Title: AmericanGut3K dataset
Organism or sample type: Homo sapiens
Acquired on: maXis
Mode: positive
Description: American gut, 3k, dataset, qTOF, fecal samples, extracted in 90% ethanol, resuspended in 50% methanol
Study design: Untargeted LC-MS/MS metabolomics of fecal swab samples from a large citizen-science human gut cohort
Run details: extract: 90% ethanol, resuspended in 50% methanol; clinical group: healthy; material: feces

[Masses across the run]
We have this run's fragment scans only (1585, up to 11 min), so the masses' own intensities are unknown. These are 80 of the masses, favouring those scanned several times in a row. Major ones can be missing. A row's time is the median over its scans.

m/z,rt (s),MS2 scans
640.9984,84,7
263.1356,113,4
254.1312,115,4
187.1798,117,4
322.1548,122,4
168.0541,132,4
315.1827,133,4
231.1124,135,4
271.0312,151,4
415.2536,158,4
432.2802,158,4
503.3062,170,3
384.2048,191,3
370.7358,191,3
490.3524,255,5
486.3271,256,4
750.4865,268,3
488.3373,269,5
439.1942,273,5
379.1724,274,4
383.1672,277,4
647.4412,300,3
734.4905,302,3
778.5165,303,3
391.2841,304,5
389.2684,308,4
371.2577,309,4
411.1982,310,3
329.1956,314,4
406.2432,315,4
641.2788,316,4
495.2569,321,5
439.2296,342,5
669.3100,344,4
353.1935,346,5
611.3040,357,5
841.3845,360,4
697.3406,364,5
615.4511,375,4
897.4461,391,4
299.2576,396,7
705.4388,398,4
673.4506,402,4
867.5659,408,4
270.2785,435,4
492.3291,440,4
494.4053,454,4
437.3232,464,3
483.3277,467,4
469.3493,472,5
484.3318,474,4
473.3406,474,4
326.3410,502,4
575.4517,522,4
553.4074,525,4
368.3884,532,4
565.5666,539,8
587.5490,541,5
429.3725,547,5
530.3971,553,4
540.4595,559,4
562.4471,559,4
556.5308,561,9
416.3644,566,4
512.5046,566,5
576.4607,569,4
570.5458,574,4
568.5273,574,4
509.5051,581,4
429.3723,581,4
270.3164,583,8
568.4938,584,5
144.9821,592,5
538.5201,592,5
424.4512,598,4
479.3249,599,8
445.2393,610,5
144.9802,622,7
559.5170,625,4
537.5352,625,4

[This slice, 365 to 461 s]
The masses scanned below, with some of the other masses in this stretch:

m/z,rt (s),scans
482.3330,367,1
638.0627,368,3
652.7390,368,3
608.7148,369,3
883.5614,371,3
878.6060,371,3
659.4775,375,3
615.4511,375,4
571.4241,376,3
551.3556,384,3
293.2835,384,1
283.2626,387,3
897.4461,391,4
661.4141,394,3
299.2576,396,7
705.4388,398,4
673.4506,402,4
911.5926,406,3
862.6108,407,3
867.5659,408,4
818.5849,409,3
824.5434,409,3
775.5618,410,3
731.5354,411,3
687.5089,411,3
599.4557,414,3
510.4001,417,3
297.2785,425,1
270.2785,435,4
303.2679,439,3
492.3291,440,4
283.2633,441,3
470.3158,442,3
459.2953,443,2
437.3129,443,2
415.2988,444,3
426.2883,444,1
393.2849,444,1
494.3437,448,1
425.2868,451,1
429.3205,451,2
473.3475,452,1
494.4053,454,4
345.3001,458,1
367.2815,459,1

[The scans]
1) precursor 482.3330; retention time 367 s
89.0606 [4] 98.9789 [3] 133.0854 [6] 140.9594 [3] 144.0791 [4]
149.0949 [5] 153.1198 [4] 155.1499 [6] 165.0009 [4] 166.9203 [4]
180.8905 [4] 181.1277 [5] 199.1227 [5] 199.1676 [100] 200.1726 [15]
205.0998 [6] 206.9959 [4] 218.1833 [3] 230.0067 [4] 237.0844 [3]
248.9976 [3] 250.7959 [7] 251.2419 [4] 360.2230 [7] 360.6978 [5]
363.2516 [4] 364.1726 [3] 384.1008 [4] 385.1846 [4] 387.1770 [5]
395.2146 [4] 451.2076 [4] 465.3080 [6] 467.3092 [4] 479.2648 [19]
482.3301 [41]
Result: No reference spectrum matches. No formula scored well.

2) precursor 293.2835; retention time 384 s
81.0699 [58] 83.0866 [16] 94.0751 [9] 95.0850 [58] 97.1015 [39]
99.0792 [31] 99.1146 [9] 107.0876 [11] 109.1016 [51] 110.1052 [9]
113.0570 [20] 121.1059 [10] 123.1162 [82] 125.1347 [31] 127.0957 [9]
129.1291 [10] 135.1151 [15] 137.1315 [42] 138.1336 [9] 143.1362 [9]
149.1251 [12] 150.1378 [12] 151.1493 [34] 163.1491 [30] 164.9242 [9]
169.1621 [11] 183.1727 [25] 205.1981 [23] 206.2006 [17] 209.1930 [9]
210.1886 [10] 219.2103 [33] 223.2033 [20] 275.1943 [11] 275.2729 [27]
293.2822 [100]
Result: Likely formula C20H36O ([M+H]+, ion C20H37O+).
Fragment ions: 293.2822 C20H37O+ precursor | 275.2729 C20H35+ loss of H2O | 219.2103 C16H27+ loss of C4H10O | 137.1315 C10H17+ loss of C10H20O | 123.1162 C9H15+ loss of C11H22O | 109.1016 C8H13+ loss of C12H24O | 99.0792 C6H11O+ loss of C14H26 | 97.1015 C7H13+ loss of C13H24O | 95.0850 C7H11+ loss of C13H26O | 81.0699 C6H9+

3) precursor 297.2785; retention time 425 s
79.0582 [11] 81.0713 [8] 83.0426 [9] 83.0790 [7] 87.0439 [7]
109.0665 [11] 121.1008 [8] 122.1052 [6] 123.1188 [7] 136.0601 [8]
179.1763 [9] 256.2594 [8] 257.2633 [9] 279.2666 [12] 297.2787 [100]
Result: Likely formula C19H36O2 ([M+H]+, ion C19H37O2+).

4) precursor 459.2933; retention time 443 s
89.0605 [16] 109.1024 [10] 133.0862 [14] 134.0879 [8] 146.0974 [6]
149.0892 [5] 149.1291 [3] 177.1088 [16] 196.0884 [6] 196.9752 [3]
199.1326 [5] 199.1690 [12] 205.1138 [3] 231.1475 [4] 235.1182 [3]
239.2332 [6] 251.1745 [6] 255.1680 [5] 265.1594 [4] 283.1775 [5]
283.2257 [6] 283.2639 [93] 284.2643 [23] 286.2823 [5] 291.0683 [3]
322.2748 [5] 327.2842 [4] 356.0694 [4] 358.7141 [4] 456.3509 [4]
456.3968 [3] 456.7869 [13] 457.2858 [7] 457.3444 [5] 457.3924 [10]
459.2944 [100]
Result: Ion formula probably C24H43O8+. This scan alone may not settle the call.
Fragment ions: 459.2944 C24H43O8+ precursor | 283.2639 C18H35O2+ loss of C6H8O6 | 283.2257 C17H31O3+ loss of C7H12O5 | 199.1690 C12H23O2+ | 199.1326 C11H19O3+ | 133.0862 C6H13O3+ | 89.0605 C4H9O2+

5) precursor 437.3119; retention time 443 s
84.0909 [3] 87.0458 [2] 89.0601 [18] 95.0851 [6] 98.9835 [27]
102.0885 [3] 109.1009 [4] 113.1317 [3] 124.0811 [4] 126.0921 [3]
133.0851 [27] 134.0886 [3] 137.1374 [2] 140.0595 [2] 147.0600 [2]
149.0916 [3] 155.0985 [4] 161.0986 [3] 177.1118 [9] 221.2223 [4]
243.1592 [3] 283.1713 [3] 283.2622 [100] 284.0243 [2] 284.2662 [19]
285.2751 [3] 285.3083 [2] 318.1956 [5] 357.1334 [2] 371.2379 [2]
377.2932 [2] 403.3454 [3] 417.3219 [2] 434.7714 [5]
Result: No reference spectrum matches. No formula scored well. Low-mass fragments fit 95.0851 C7H11+, 89.0601 C4H9O2+. Often a marker: 89.0601 (polyethylene glycol unit); isomers are possible.

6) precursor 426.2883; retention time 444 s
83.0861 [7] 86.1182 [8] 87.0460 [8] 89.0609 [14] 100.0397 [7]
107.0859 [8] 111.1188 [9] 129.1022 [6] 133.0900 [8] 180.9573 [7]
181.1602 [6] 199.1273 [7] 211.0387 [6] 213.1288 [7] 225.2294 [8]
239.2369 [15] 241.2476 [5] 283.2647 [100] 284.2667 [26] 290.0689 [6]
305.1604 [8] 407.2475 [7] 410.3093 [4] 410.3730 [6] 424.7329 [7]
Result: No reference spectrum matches. No formula scored well. Low-mass fragments fit 129.1022 C6H13N2O+, 107.0859 C8H11+, 100.0397 C4H6NO2+, 83.0861 C6H11+.

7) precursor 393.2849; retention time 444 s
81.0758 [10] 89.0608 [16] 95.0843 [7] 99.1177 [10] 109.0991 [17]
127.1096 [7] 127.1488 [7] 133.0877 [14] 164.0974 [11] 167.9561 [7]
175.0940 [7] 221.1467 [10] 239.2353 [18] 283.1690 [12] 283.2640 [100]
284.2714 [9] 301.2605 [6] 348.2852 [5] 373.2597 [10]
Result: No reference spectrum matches. Tentative formulas, best first: C20H41O7+ 0.28. Low-mass fragments fit 127.1488 C9H19+.

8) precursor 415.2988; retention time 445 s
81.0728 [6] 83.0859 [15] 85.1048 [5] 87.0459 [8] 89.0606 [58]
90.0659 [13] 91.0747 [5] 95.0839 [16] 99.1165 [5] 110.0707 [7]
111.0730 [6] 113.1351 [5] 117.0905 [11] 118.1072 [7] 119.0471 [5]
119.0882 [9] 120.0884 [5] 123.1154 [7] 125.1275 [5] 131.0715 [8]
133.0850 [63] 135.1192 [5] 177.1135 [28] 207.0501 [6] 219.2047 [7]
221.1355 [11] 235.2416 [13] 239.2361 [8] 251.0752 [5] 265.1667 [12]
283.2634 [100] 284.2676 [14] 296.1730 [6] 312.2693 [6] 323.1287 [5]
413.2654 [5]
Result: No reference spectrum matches. No formula scored well. Low-mass fragments fit 110.0707 C5H8N3+, 99.1165 C7H15+, 91.0747 C4H11O2+, 83.0859 C6H11+.

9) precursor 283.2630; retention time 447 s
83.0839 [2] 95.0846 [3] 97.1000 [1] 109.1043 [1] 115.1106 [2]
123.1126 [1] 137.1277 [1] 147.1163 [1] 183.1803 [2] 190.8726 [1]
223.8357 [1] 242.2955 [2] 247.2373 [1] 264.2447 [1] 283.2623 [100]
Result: The ion is C18H35O2+.

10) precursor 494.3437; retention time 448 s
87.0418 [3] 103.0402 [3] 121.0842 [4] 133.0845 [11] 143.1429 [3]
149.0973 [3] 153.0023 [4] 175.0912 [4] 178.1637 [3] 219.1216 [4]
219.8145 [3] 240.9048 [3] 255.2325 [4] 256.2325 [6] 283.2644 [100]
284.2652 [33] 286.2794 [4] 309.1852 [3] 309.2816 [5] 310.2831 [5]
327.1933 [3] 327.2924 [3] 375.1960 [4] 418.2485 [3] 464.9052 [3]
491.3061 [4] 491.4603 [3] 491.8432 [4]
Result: Ion formula probably C28H48NO6+. This scan alone may not settle the call.
Fragment ions: 283.2644 C18H35O2+

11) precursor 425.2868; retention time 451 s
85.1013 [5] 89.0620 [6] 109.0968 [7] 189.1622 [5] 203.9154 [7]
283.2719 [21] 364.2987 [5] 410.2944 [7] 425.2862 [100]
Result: Ion formula probably C22H42NaO6+.

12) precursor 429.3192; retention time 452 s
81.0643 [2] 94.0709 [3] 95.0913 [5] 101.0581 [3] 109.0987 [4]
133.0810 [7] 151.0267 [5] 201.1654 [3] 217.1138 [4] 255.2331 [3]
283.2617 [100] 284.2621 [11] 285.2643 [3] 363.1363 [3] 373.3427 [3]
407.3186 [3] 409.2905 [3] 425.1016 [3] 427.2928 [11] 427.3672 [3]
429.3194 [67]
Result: Ion formula probably C24H45O6+. This scan alone may not settle the call.
Fragment ions: 429.3194 C24H45O6+ precursor | 283.2617 C18H35O2+ loss of C6H10O4

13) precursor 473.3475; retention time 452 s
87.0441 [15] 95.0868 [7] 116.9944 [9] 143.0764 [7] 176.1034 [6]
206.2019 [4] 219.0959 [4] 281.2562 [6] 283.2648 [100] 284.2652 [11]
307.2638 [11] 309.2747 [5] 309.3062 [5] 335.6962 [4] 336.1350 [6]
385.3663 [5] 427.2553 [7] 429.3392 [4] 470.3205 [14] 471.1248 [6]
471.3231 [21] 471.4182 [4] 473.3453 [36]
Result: Ion formula probably C26H49O7+. This scan alone may not settle the call.

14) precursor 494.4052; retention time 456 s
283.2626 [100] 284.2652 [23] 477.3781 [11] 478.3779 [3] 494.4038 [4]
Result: The ion is C26H56NO7+. Some main peaks are unassigned, so the spectrum may be mixed.

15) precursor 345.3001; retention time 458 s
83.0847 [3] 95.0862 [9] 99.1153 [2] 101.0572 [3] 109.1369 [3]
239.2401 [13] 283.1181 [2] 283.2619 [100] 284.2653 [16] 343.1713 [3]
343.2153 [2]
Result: [M+H]+ of C20H40O4; a weak lead is 2-(2-hydroxyethoxy)ethyl hexadecanoate, CCCCCCCCCCCCCCCC(=O)OCCOCCO or something close to it. Class: Fatty Acyls. This scan alone may not settle the call.
Fragment ions: 283.2619 C18H35O2+ loss of C2H6O2 | 95.0862 C7H11+

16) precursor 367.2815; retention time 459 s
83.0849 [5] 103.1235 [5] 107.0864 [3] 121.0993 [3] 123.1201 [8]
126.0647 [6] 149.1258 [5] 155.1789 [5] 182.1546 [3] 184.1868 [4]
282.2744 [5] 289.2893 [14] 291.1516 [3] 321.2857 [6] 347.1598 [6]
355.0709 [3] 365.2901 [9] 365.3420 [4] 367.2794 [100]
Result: Elutes with scan 15, and the two masses fit one molecule, C20H40O4, as [M+H]+ there and [M+Na]+ here. From this scan alone: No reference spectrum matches. No formula scored well. Low-mass fragments fit 155.1789 C11H23+, 103.1235 C5H15N2+, 83.0849 C6H11+.

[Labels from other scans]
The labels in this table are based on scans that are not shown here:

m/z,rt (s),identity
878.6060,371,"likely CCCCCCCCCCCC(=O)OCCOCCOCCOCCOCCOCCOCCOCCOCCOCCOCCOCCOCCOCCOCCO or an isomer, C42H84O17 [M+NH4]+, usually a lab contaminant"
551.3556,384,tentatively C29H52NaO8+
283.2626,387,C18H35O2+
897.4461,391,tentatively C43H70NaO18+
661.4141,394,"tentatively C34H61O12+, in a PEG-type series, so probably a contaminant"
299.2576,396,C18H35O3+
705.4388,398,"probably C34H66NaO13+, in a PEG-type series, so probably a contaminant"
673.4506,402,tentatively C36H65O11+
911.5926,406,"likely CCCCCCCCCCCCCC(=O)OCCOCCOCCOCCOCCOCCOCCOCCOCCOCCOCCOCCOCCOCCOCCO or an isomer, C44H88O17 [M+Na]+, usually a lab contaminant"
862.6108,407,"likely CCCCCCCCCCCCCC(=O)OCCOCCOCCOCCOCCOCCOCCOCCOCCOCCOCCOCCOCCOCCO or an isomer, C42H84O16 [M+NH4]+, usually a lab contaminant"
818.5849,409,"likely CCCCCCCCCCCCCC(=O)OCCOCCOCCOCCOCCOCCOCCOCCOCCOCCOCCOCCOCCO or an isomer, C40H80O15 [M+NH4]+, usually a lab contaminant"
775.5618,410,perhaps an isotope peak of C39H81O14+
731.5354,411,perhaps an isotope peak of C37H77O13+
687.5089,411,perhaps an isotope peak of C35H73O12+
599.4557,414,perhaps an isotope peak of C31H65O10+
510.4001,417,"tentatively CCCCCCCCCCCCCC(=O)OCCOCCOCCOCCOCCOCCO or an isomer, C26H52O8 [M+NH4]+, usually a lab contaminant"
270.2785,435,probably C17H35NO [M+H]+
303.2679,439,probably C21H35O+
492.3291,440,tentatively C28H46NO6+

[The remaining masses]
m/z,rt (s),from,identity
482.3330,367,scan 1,not assigned
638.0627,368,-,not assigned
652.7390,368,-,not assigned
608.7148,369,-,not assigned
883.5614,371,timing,"probably [M+Na]+ of the molecule that gives 878.6060 (C42H84O17), usually a lab contaminant"
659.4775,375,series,"likely a PEG-type polymer or detergent, in a series 44.026 Da apart in neutral mass"
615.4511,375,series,"likely a PEG-type polymer or detergent, in a series 44.026 Da apart in neutral mass"
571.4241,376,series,"likely a PEG-type polymer or detergent, in a series 44.026 Da apart in neutral mass"
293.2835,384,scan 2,probably C20H36O [M+H]+
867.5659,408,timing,"probably [M+Na]+ of the molecule that gives 862.6108 (C42H84O16), usually a lab contaminant"
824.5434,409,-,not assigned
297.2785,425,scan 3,probably C19H36O2 [M+H]+
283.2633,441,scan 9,probably C18H35O2+
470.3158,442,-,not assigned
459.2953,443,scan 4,tentatively C24H43O8+
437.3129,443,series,"likely a PEG-type polymer or detergent, in a series 44.026 Da apart in neutral mass"
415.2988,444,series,"likely a PEG-type polymer or detergent, in a series 44.026 Da apart in neutral mass"
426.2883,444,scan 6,not assigned
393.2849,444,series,"likely a PEG-type polymer or detergent, in a series 44.026 Da apart in neutral mass"
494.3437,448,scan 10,tentatively C28H48NO6+
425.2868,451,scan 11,tentatively C22H42NaO6+
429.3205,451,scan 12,tentatively C24H45O6+
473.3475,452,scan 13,tentatively C26H49O7+
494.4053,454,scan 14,probably C26H56NO7+ (the spectrum may be mixed)
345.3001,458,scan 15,"tentatively 2-(2-hydroxyethoxy)ethyl hexadecanoate or an isomer, C20H40O4 [M+H]+, usually a lab contaminant"
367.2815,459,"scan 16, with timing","probably [M+Na]+ of the molecule that gives 345.3001 (tentatively 2-(2-hydroxyethoxy)ethyl hexadecanoate or an isomer), usually a lab contaminant"

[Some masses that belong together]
- At 371 s, 2 masses probably come from one molecule, likely CCCCCCCCCCCC(=O)OCCOCCOCCOCCOCCOCCOCCOCCOCCOCCOCCOCCOCCOCCOCCO or an isomer (C42H84O17), usually a lab contaminant: 878.6060 [M+NH4]+ and 883.5614 [M+Na]+.
- At 407 s, 2 masses probably come from one molecule, likely CCCCCCCCCCCCCC(=O)OCCOCCOCCOCCOCCOCCOCCOCCOCCOCCOCCOCCOCCOCCO or an isomer (C42H84O16), usually a lab contaminant: 862.6108 [M+NH4]+ and 867.5659 [M+Na]+.
- At 458 s, 2 masses probably come from one molecule, tentatively 2-(2-hydroxyethoxy)ethyl hexadecanoate or an isomer (C20H40O4), usually a lab contaminant: 345.3001 [M+H]+ and 367.2815 [M+Na]+.